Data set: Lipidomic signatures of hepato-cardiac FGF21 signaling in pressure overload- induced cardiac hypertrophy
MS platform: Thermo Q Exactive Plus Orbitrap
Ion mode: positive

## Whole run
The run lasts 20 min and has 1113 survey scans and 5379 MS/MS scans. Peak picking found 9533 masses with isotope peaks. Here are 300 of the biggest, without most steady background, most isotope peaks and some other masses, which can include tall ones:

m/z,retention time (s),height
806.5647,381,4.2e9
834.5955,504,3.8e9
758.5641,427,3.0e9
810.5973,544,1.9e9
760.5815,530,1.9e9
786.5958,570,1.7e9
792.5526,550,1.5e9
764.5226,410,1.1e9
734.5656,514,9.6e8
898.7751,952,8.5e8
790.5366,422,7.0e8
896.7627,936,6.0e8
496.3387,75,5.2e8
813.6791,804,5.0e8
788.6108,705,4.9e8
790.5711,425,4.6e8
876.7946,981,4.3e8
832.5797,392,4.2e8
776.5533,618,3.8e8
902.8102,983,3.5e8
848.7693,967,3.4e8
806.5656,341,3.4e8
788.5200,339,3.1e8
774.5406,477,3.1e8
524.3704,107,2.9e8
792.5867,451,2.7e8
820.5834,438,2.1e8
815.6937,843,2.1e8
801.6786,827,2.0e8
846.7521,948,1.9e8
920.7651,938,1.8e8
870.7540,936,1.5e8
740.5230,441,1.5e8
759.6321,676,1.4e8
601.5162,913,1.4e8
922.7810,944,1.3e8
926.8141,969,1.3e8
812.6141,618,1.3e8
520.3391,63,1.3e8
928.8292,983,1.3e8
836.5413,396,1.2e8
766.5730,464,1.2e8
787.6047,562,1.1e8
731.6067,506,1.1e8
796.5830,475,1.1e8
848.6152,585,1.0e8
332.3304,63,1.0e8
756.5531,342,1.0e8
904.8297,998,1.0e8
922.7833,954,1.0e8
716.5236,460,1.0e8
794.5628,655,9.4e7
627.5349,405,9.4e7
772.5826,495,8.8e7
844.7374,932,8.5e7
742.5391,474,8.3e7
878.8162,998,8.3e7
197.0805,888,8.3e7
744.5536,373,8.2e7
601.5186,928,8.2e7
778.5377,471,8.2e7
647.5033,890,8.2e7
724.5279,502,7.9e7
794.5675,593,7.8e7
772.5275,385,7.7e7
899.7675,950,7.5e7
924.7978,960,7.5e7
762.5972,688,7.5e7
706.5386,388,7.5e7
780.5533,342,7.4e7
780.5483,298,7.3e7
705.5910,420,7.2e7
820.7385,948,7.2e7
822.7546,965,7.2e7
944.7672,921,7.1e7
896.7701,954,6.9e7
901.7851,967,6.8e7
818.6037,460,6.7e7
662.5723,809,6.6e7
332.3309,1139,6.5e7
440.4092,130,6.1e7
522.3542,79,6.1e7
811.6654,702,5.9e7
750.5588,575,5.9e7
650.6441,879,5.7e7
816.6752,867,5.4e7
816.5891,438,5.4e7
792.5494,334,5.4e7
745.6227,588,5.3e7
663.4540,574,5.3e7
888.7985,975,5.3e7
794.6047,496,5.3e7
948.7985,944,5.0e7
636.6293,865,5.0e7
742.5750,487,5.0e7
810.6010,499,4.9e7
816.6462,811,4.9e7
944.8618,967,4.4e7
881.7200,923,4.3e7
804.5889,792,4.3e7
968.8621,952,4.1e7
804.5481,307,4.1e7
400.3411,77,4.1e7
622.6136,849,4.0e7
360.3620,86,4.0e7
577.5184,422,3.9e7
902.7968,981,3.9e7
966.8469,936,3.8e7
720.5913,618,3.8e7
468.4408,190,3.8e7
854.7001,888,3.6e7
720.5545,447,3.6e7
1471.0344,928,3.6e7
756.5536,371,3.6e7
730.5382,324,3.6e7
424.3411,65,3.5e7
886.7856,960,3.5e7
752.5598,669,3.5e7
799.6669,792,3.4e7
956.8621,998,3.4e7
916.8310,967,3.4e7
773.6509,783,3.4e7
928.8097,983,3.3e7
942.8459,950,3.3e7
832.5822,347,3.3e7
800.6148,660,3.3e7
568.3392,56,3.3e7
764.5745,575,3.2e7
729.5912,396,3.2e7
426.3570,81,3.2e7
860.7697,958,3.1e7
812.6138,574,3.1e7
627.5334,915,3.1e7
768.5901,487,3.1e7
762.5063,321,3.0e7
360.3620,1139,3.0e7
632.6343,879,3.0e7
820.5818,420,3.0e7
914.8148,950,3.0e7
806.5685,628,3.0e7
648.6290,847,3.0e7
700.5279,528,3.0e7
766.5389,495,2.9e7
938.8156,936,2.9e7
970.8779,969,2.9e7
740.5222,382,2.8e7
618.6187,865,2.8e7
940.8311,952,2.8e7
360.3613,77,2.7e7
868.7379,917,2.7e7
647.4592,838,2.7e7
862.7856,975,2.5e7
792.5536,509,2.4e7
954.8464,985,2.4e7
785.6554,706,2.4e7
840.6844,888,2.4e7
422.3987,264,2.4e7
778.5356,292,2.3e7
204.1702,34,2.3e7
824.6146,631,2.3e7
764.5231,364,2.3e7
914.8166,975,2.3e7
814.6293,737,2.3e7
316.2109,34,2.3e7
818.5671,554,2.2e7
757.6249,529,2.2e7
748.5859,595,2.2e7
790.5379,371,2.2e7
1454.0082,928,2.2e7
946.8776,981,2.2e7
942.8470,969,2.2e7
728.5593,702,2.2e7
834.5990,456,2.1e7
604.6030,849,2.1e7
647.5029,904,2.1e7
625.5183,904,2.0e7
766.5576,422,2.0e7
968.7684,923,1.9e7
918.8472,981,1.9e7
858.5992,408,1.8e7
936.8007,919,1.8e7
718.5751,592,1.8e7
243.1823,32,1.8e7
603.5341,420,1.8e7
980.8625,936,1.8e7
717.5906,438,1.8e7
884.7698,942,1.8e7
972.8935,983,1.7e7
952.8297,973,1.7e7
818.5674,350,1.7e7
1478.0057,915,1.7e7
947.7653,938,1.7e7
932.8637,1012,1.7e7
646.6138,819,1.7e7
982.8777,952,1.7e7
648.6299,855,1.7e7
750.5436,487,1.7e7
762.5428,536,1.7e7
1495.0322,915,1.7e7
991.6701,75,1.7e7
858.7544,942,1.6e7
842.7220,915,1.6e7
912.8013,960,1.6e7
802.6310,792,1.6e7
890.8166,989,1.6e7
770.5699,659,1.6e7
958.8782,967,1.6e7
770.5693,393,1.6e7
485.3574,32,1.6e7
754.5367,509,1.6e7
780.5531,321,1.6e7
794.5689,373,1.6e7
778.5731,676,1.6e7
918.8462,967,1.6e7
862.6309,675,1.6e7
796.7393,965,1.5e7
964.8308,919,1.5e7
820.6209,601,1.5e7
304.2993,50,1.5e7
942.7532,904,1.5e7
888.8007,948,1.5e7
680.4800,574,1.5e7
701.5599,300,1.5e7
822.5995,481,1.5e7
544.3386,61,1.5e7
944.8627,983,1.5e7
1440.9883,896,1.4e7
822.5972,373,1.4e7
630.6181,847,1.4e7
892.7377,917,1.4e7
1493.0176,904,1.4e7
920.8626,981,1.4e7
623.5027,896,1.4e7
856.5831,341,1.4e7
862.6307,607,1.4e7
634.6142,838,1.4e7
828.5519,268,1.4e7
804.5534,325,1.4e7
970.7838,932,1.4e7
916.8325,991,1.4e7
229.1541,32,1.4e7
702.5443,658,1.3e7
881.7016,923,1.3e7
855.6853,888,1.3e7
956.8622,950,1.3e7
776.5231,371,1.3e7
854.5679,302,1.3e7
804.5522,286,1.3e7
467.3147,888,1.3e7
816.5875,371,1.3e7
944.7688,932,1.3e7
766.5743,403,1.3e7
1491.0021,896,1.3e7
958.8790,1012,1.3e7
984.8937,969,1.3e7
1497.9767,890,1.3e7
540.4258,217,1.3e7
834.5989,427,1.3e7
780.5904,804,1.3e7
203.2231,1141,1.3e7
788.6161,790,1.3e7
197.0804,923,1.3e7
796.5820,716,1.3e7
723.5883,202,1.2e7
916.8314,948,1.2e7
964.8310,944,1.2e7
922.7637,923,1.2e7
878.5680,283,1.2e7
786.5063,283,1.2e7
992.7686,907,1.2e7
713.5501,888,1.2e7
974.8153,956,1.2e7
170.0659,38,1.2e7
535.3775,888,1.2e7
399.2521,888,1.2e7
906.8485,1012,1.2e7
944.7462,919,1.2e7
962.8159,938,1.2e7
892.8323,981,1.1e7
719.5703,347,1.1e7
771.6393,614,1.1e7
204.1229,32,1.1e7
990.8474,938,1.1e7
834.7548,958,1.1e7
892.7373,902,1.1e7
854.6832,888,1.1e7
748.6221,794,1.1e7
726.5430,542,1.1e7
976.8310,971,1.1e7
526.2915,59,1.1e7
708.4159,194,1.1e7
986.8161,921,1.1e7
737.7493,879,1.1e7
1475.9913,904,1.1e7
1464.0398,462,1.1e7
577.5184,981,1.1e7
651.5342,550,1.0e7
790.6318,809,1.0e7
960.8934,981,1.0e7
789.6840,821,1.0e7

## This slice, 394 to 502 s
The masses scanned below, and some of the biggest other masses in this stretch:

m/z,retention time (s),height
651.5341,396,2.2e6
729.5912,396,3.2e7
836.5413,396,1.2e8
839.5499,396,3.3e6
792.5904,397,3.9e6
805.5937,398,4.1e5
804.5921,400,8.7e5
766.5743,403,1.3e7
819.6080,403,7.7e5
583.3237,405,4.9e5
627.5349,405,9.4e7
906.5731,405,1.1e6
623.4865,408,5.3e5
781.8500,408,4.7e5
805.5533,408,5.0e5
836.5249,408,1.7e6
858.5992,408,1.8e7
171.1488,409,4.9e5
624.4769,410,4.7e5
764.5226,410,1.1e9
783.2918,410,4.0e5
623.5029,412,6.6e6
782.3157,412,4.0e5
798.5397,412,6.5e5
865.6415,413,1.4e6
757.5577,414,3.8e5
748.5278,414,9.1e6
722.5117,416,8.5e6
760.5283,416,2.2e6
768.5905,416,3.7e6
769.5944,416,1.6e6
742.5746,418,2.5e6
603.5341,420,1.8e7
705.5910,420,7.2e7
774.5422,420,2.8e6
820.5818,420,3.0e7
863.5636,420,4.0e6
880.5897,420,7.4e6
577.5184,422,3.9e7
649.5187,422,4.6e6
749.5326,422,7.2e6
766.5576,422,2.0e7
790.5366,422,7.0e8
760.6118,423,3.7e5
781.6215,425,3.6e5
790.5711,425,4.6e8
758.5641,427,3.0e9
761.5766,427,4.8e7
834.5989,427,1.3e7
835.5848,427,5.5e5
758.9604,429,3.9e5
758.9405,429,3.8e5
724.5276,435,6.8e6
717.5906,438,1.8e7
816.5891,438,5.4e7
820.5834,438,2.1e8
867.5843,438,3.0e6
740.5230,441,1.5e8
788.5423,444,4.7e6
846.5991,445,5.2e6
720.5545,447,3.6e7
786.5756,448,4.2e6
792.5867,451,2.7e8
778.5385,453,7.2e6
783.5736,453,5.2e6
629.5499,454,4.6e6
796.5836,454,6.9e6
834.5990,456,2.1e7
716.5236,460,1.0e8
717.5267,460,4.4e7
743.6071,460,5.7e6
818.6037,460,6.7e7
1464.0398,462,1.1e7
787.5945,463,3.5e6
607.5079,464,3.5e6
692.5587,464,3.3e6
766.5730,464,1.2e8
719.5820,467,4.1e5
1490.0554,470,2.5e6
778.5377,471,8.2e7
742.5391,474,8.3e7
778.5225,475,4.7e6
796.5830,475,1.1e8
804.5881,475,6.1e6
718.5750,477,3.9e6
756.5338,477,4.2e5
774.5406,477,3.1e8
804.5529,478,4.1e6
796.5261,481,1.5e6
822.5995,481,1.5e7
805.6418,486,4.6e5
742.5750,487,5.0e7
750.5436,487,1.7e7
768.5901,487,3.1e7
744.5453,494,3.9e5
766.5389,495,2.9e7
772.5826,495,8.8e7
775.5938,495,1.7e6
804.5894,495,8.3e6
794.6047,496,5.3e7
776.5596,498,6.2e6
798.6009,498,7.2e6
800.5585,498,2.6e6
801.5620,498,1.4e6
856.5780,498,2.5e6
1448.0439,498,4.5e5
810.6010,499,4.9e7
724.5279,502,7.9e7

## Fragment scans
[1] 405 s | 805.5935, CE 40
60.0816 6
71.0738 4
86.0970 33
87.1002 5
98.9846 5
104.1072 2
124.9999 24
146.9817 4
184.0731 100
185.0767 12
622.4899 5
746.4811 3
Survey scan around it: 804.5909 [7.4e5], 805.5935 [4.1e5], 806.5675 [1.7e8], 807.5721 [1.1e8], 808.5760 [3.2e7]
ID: Tentative composition C47H83NO7P+.

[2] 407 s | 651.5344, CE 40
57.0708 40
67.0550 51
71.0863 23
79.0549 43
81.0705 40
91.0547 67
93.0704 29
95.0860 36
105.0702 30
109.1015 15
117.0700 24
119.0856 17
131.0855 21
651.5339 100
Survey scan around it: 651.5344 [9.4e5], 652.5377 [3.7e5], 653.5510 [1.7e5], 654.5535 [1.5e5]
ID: Tentative composition C43H71O4+.
Annotated peaks: 57.0708 C4H9+ | 67.0550 C5H7+ | 71.0863 C5H11+ | 79.0549 C6H7+ | 81.0705 C6H9+ | 91.0547 C7H7+ | 93.0704 C7H9+ | 95.0860 C7H11+ | 105.0702 C8H9+ | 109.1015 C8H13+ | 117.0700 C9H9+ | 119.0856 C9H11+ | 131.0855 C10H11+ | 651.5339 C43H71O4+ (precursor)

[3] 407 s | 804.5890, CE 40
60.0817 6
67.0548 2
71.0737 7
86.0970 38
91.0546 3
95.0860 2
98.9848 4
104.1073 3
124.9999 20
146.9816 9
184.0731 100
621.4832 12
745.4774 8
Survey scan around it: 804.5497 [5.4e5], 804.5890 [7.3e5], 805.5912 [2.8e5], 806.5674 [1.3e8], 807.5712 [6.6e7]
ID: Tentative composition C47H83NO7P+.
Annotated peaks: 60.0817 C3H10N+ | 86.0970 C5H12N+ | 98.9848 H4O4P+ | 124.9999 C2H6O4P+

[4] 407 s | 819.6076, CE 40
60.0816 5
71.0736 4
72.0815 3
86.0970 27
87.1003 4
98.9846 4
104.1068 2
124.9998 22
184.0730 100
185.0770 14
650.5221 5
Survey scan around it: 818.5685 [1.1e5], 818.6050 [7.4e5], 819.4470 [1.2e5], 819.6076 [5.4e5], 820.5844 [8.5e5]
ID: Probably PC O-40:7, C48H84NO7P, as [M+H]+. What was isolated is the M+1 isotope of that ion.

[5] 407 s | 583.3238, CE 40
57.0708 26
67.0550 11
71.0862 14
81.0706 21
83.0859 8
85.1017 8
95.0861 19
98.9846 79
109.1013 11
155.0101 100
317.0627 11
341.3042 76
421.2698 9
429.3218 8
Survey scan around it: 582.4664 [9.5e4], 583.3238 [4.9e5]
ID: Probably LPI 18:0, C27H53O12P, as [M+H-H2O]+.
Annotated peaks: 57.0708 C4H9+ | 67.0550 C5H7+ | 71.0862 C5H11+ | 81.0706 C6H9+ | 83.0859 C6H11+ | 85.1017 C6H13+ | 95.0861 C7H11+ | 98.9846 H4O4P+ | 109.1013 C8H13+ | 155.0101 C3H8O5P+ | 341.3042 C21H41O3+ | 429.3218 C24H45O6+

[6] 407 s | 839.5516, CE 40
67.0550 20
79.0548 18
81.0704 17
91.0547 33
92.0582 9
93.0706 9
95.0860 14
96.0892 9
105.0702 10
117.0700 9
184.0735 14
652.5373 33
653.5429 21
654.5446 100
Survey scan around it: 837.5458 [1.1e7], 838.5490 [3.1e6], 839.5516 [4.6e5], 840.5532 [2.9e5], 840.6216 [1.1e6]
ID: The ion is C48H81NaO8P+. Another ion of the same compound would help confirm this.
Annotated peaks: 67.0550 C5H7+ | 79.0548 C6H7+ | 81.0704 C6H9+ | 91.0547 C7H7+ | 93.0706 C7H9+ | 95.0860 C7H11+ | 105.0702 C8H9+ | 117.0700 C9H9+

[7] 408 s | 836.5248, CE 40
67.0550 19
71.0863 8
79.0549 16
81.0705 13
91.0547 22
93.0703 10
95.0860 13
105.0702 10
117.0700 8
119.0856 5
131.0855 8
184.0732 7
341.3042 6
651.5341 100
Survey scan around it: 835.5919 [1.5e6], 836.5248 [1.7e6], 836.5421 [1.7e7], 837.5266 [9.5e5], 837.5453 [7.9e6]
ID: Low-mass fragments fit 131.0855 C10H11+, 119.0856 C9H11+, 117.0700 C9H9+, 105.0702 C8H9+, 95.0860 C7H11+, 93.0703 C7H9+, 91.0547 C7H7+, 81.0705 C6H9+, 79.0549 C6H7+, 71.0863 C5H11+, 67.0550 C5H7+. Possible markers: 91.0547 (benzyl or tropylium). The spectrum may be mixed.

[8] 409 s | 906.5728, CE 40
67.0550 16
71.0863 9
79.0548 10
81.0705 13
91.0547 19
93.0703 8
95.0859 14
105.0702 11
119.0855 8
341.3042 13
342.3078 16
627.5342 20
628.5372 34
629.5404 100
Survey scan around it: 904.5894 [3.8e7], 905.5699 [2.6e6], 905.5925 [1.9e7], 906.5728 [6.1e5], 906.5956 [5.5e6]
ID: Low-mass fragments fit 119.0855 C9H11+, 105.0702 C8H9+, 95.0859 C7H11+, 93.0703 C7H9+, 91.0547 C7H7+, 81.0705 C6H9+, 79.0548 C6H7+, 71.0863 C5H11+, 67.0550 C5H7+. Possible markers: 91.0547 (benzyl or tropylium). The spectrum may be mixed.

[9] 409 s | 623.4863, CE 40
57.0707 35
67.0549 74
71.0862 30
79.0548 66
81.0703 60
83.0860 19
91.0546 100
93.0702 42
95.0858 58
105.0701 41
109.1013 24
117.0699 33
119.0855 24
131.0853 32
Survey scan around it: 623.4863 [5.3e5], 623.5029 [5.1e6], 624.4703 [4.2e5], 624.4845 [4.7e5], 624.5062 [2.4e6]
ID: Low-mass fragments fit 131.0853 C10H11+, 119.0855 C9H11+, 117.0699 C9H9+, 109.1013 C8H13+, 105.0701 C8H9+, 95.0858 C7H11+, 93.0702 C7H9+, 91.0546 C7H7+, 83.0860 C6H11+, 81.0703 C6H9+, 79.0548 C6H7+, 71.0862 C5H11+, 67.0549 C5H7+, 57.0707 C4H9+. Possible markers: 91.0546 (benzyl or tropylium). The spectrum may be mixed.

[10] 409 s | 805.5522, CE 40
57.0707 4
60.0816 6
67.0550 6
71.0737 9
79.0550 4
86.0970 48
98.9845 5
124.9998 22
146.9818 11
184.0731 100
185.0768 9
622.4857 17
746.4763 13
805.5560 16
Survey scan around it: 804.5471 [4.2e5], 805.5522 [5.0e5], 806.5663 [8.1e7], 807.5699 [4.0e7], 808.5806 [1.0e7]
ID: Probably PC 38:7, C46H78NO8P, as [M+H]+. What was isolated is the M+1 isotope of that ion.

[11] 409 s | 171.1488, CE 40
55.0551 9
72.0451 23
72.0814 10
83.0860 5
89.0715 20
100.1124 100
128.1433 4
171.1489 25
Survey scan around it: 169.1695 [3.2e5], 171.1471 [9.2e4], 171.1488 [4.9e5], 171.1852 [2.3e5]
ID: C9H19N2O+; most likely C9H18N2O as [M+H]+. No structure assigned.
Annotated peaks: 55.0551 C4H7+ | 72.0451 C3H6NO+ loss of C6H13N | 72.0814 C4H10N+ loss of C5H9NO | 83.0860 C6H11+ loss of C3H8N2O | 89.0715 C3H9N2O+ loss of C6H10 | 100.1124 C6H14N+ loss of C3H5NO | 128.1433 C8H18N+ loss of HNCO | 171.1489 C9H19N2O+ (precursor)

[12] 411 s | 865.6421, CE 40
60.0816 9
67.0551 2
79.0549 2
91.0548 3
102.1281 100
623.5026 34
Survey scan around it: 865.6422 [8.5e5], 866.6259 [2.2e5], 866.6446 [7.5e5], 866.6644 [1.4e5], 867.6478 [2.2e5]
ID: Low-mass fragments fit 102.1281 C6H16N+, 60.0816 C3H10N+.

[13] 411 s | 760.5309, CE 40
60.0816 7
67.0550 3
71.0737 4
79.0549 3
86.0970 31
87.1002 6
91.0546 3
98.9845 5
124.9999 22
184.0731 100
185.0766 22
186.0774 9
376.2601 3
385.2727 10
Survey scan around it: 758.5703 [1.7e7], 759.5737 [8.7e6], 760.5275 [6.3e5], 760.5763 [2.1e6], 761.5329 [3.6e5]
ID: Low-mass fragments fit 86.0970 C5H12N+, 60.0816 C3H10N+. The spectrum may be mixed.

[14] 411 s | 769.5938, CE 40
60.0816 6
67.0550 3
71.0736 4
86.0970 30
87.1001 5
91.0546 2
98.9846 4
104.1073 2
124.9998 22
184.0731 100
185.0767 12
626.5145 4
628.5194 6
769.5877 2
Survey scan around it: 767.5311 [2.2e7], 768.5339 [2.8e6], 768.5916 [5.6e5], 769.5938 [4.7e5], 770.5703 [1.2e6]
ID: Probably PC O-36:4, C44H82NO7P, as [M+H]+. What was isolated is the M+1 isotope of that ion. The spectrum may be mixed.

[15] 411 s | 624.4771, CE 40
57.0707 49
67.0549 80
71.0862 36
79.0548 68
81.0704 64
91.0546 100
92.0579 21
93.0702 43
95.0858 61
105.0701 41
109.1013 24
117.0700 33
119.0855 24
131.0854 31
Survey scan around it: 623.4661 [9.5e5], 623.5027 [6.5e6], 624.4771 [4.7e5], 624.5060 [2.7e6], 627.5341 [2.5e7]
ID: Candidate ion formulas, none certain: C43H62NO2+ 0.36. Low-mass fragments fit 131.0854 C10H11+, 119.0855 C9H11+, 117.0700 C9H9+, 109.1013 C8H13+, 105.0701 C8H9+, 95.0858 C7H11+, 93.0702 C7H9+, 91.0546 C7H7+, 81.0704 C6H9+, 79.0548 C6H7+, 71.0862 C5H11+, 67.0549 C5H7+, 57.0707 C4H9+. Possible markers: 91.0546 (benzyl or tropylium). The spectrum may be mixed.

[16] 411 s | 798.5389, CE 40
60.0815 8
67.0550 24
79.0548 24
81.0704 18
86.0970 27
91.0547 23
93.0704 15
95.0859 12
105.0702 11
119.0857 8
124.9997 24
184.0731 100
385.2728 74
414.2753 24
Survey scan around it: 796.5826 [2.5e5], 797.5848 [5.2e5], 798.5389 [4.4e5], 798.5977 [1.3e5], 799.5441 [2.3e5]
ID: Low-mass fragments fit 119.0857 C9H11+, 105.0702 C8H9+, 95.0859 C7H11+, 93.0704 C7H9+, 91.0547 C7H7+, 86.0970 C5H12N+, 81.0704 C6H9+, 79.0548 C6H7+, 67.0550 C5H7+, 60.0815 C3H10N+. Possible markers: 91.0547 (benzyl or tropylium).

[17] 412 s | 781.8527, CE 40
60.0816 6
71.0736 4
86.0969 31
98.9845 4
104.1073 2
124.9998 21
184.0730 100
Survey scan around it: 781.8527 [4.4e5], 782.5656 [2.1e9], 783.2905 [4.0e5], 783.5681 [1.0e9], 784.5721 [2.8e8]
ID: Low-mass fragments fit 86.0969 C5H12N+, 60.0816 C3H10N+.

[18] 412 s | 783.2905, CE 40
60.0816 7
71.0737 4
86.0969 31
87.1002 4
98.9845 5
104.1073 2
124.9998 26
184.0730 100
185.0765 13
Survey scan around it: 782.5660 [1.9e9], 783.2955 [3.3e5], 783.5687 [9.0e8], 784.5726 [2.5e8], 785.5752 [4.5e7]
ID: Low-mass fragments fit 86.0969 C5H12N+, 60.0816 C3H10N+. The spectrum may be mixed.

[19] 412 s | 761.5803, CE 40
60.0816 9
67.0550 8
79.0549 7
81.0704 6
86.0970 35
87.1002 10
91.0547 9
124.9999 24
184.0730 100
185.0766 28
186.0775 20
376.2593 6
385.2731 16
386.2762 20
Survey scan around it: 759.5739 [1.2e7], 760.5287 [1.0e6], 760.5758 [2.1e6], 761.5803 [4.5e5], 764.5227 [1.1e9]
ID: Tentative composition C41H82N2O8P+. Another ion of the same compound would help confirm this.
Annotated peaks: 60.0816 C3H10N+ | 67.0550 C5H7+ | 79.0549 C6H7+ | 81.0704 C6H9+ | 86.0970 C5H12N+ | 91.0547 C7H7+ | 124.9999 C2H6O4P+

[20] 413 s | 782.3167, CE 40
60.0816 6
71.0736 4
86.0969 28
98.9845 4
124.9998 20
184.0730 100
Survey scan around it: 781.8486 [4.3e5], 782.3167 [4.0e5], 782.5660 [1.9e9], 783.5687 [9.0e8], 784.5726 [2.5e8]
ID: Low-mass fragments fit 86.0969 C5H12N+, 60.0816 C3H10N+. The spectrum may be mixed.

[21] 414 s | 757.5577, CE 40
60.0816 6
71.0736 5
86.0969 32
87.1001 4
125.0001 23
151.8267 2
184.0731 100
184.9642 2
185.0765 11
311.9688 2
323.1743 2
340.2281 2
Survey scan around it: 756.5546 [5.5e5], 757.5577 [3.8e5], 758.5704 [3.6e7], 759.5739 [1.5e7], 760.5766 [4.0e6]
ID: Lipid PC 34:3 (C42H78NO8P, [M+H]+); chains and positions are not fixed. What was isolated is the M+1 isotope of that ion.

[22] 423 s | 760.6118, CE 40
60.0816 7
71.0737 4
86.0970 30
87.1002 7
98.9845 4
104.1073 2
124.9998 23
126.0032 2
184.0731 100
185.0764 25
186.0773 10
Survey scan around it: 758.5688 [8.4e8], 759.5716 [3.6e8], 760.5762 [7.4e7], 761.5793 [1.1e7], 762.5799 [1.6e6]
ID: Low-mass fragments fit 86.0970 C5H12N+, 60.0816 C3H10N+. The spectrum may be mixed.

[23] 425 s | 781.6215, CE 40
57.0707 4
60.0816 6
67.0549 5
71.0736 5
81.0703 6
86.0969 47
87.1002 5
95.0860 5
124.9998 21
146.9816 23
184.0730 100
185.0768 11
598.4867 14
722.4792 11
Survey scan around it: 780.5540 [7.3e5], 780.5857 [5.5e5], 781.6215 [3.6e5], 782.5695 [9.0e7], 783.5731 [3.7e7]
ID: Low-mass fragments fit 86.0969 C5H12N+, 81.0703 C6H9+, 67.0549 C5H7+, 60.0816 C3H10N+. The spectrum may be mixed.

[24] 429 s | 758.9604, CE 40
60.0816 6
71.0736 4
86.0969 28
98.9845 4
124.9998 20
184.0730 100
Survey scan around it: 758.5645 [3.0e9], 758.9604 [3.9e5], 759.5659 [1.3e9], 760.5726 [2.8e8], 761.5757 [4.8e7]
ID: Low-mass fragments fit 86.0969 C5H12N+, 60.0816 C3H10N+. The spectrum may be mixed.

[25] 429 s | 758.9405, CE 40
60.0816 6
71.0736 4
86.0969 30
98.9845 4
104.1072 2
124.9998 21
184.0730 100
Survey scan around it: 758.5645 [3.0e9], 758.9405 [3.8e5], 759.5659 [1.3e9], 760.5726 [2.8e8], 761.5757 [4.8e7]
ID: Low-mass fragments fit 86.0969 C5H12N+, 60.0816 C3H10N+. The spectrum may be mixed.

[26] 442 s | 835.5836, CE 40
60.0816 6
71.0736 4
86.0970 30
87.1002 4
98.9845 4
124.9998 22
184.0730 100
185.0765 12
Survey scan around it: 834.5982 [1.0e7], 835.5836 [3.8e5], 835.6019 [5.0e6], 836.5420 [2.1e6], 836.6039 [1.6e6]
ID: Low-mass fragments fit 86.0970 C5H12N+, 60.0816 C3H10N+. The spectrum may be mixed.

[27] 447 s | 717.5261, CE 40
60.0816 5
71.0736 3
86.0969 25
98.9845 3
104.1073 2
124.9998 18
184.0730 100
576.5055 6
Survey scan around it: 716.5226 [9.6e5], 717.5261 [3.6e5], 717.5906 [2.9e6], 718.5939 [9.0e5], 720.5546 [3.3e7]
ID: The ion is C39H75NO8P+. Likely class: Glycerophospholipids. What was isolated is the M+1 isotope of that ion. The spectrum may be mixed.

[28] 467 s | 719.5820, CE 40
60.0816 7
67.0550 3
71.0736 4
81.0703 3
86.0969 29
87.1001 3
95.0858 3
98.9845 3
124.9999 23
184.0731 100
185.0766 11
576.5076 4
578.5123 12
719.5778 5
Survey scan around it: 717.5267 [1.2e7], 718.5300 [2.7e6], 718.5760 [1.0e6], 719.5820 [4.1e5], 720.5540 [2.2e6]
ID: Probably PC O-32:1, C40H80NO7P, as [M+H]+. What was isolated is the M+1 isotope of that ion.

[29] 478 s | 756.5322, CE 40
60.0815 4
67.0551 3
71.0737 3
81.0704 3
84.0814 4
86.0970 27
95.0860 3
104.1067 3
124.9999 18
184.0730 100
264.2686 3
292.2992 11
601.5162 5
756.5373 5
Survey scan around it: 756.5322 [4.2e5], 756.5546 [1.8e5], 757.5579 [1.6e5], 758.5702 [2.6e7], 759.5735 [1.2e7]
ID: Tentative composition C40H80KNO7P+. Another ion of the same compound would help confirm this.
Annotated peaks: 60.0815 C3H10N+ | 86.0970 C5H12N+ | 292.2992 C20H38N+ | 756.5373 C40H80KNO7P+ (precursor)

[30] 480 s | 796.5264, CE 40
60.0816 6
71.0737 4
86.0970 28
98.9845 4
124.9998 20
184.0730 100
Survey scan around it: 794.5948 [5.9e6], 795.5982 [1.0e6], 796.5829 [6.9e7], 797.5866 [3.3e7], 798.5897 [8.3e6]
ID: Tentative composition C45H76NNaO7P+. Likely class: Glycerophospholipids. Another ion of the same compound would help confirm this. The spectrum may be mixed.
Annotated peaks: 60.0816 C3H10N+ | 86.0970 C5H12N+

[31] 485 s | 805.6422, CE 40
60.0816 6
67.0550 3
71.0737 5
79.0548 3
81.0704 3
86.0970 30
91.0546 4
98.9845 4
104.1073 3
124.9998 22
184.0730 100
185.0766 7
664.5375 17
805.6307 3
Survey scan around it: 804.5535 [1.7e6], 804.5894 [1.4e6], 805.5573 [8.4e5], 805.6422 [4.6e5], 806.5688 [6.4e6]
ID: Low-mass fragments fit 86.0970 C5H12N+, 60.0816 C3H10N+. The spectrum may be mixed.

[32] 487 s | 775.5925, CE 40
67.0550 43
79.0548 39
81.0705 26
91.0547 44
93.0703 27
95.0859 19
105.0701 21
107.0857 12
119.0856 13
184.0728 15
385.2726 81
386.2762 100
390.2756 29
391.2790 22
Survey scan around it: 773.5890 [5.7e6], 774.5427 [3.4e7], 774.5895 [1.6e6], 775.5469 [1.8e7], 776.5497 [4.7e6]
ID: Low-mass fragments fit 119.0856 C9H11+, 107.0857 C8H11+, 105.0701 C8H9+, 95.0859 C7H11+, 93.0703 C7H9+, 91.0547 C7H7+, 81.0705 C6H9+, 79.0548 C6H7+, 67.0550 C5H7+. Possible markers: 91.0547 (benzyl or tropylium). The spectrum may be mixed.

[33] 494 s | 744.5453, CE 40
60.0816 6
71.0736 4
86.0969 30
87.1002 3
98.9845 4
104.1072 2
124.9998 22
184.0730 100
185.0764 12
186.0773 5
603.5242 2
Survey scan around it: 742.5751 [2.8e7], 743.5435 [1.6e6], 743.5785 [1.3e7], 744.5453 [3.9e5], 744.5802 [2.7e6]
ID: Probably PE 36:3, C41H76NO8P, as [M+H]+. What was isolated is the M+2 isotope of that ion. The spectrum may be mixed.

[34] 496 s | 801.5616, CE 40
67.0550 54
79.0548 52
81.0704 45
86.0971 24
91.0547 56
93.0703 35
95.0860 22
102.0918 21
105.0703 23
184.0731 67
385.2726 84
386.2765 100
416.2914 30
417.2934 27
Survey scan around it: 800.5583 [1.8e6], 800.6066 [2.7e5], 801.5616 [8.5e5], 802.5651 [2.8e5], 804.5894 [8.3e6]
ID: Low-mass fragments fit 105.0703 C8H9+, 95.0860 C7H11+, 93.0703 C7H9+, 91.0547 C7H7+, 86.0971 C5H12N+, 81.0704 C6H9+, 79.0548 C6H7+, 67.0550 C5H7+. Possible markers: 91.0547 (benzyl or tropylium).

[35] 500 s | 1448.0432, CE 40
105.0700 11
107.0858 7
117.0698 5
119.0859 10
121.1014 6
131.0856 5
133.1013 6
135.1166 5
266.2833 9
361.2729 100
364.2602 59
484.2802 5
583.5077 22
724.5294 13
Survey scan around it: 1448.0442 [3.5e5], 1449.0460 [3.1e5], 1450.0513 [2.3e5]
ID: Probably PE O-36:5, C41H74NO7P, as [2M+H]+. Another ion of the same compound would help confirm this.
Annotated peaks: 105.0700 C8H9+ | 107.0858 C8H11+ | 117.0698 C9H9+ | 119.0859 C9H11+ | 121.1014 C9H13+ | 131.0856 C10H11+ | 133.1013 C10H13+ | 135.1166 C10H15+ | 364.2602 C18H39NO4P+

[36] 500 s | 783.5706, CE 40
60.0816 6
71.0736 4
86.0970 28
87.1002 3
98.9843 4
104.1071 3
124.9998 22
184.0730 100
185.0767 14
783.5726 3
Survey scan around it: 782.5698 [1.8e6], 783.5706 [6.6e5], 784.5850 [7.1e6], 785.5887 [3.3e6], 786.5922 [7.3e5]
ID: The ion is C42H82NNaO8P+. Likely class: Glycerophospholipids. What was isolated is the M+1 isotope of that ion.

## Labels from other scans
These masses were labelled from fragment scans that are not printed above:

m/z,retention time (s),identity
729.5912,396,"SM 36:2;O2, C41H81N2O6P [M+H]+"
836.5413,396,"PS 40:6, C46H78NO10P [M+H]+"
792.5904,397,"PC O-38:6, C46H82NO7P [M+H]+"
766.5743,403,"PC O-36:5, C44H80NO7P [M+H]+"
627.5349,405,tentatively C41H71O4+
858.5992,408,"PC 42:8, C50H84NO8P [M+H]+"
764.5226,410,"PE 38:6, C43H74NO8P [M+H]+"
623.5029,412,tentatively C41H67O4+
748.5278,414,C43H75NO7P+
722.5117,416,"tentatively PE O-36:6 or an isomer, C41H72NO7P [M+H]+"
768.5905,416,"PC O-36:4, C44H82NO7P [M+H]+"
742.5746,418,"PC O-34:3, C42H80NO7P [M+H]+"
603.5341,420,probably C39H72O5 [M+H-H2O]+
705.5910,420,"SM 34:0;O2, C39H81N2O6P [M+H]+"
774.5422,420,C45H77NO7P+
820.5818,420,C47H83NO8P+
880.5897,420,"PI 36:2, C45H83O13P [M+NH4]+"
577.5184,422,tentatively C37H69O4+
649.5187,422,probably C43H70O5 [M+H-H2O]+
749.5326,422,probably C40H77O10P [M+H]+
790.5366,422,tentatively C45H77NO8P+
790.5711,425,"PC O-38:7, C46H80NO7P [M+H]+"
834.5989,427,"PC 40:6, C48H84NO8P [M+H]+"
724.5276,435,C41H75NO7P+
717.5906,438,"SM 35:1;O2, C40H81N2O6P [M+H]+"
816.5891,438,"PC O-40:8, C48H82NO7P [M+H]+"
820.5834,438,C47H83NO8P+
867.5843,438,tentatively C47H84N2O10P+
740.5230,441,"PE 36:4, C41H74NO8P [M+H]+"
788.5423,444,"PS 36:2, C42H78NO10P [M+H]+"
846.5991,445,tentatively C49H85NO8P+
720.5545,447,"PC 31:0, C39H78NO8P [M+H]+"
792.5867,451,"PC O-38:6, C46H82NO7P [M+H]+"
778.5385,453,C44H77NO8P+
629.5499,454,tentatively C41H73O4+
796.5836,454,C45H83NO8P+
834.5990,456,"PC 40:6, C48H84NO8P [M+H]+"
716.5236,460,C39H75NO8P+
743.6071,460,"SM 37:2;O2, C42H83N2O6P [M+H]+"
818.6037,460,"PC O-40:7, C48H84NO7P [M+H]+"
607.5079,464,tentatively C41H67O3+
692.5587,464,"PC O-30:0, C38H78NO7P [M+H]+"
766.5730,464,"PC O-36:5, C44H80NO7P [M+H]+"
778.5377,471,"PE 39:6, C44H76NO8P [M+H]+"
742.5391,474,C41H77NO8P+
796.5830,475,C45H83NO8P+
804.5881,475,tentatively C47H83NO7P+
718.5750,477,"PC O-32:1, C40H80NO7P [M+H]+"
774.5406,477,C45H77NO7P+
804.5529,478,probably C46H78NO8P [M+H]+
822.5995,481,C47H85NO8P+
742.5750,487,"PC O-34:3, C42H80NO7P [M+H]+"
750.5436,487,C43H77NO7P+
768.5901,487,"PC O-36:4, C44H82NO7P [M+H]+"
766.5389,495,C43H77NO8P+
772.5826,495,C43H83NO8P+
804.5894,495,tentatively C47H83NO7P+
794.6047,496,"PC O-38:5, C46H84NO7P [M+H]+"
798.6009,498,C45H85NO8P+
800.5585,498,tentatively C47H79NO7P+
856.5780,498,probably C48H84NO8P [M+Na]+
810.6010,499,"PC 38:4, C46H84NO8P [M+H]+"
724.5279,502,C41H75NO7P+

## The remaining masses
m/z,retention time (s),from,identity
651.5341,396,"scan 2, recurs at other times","tentatively C43H71O4+ (perhaps background, or a peak's tail)"
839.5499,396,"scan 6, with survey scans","probably an isotope peak of 836.5413, and not the ion that its scan alone suggests"
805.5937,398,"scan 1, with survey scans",probably an isotope peak of 804.5921
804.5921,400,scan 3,tentatively C47H83NO7P+
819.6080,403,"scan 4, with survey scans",probably an isotope peak of 818.6046
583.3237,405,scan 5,"likely LPI 18:0, C27H53O12P [M+H-H2O]+"
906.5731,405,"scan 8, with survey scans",probably an isotope peak of 904.5679
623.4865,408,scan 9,no label
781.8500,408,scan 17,no label
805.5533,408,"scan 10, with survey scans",probably an isotope peak of 804.5502
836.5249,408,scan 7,no label
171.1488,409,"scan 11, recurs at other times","probably C9H18N2O [M+H]+ (perhaps background, or a peak's tail)"
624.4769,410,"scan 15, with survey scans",probably an isotope peak of 623.4747
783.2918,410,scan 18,no label
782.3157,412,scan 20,no label
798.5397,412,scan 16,no label
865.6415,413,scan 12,no label
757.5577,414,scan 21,perhaps an isotope peak of C42H79NO8P+
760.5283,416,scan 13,no label
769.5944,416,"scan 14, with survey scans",probably an isotope peak of 768.5905
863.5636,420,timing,probably [M+H]+ of the molecule that gives 880.5897 (PI 36:2)
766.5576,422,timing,probably [M+NH4]+ of the molecule that gives 749.5326 (C40H77O10P)
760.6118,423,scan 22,no label
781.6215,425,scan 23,no label
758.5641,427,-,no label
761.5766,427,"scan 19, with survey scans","probably an isotope peak of 758.5641, and not the ion that its scan alone suggests"
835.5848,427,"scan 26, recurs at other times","no label (perhaps background, or a peak's tail)"
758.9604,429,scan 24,no label
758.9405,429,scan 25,no label
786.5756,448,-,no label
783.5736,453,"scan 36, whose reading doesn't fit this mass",no label
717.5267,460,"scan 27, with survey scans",probably an isotope peak of 716.5236
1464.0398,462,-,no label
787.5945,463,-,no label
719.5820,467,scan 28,perhaps an isotope peak of C40H81NO7P+
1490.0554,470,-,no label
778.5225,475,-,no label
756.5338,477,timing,probably [M+K]+ of the molecule that gives 718.5750 (PC O-32:1)
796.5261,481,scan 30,tentatively C45H76NNaO7P+ (the spectrum may be mixed)
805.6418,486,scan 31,no label
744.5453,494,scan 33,perhaps an isotope peak of C41H77NO8P+
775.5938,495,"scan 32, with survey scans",probably an isotope peak of 772.5826
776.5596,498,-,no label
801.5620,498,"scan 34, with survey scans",probably an isotope peak of 800.5585
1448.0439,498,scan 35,"likely PE O-36:5, C41H74NO7P [2M+H]+"

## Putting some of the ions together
- At 420 s, 2 masses probably come from one molecule, PI 36:2 (C45H83O13P): 880.5897 [M+NH4]+ and 863.5636 [M+H]+.
- At 422 s, 2 masses probably come from one molecule, C40H77O10P: 749.5326 [M+H]+ and 766.5576 [M+NH4]+.
- At 477 s, 2 masses probably come from one molecule, PC O-32:1 (C40H80NO7P): 718.5750 [M+H]+ and 756.5338 [M+K]+.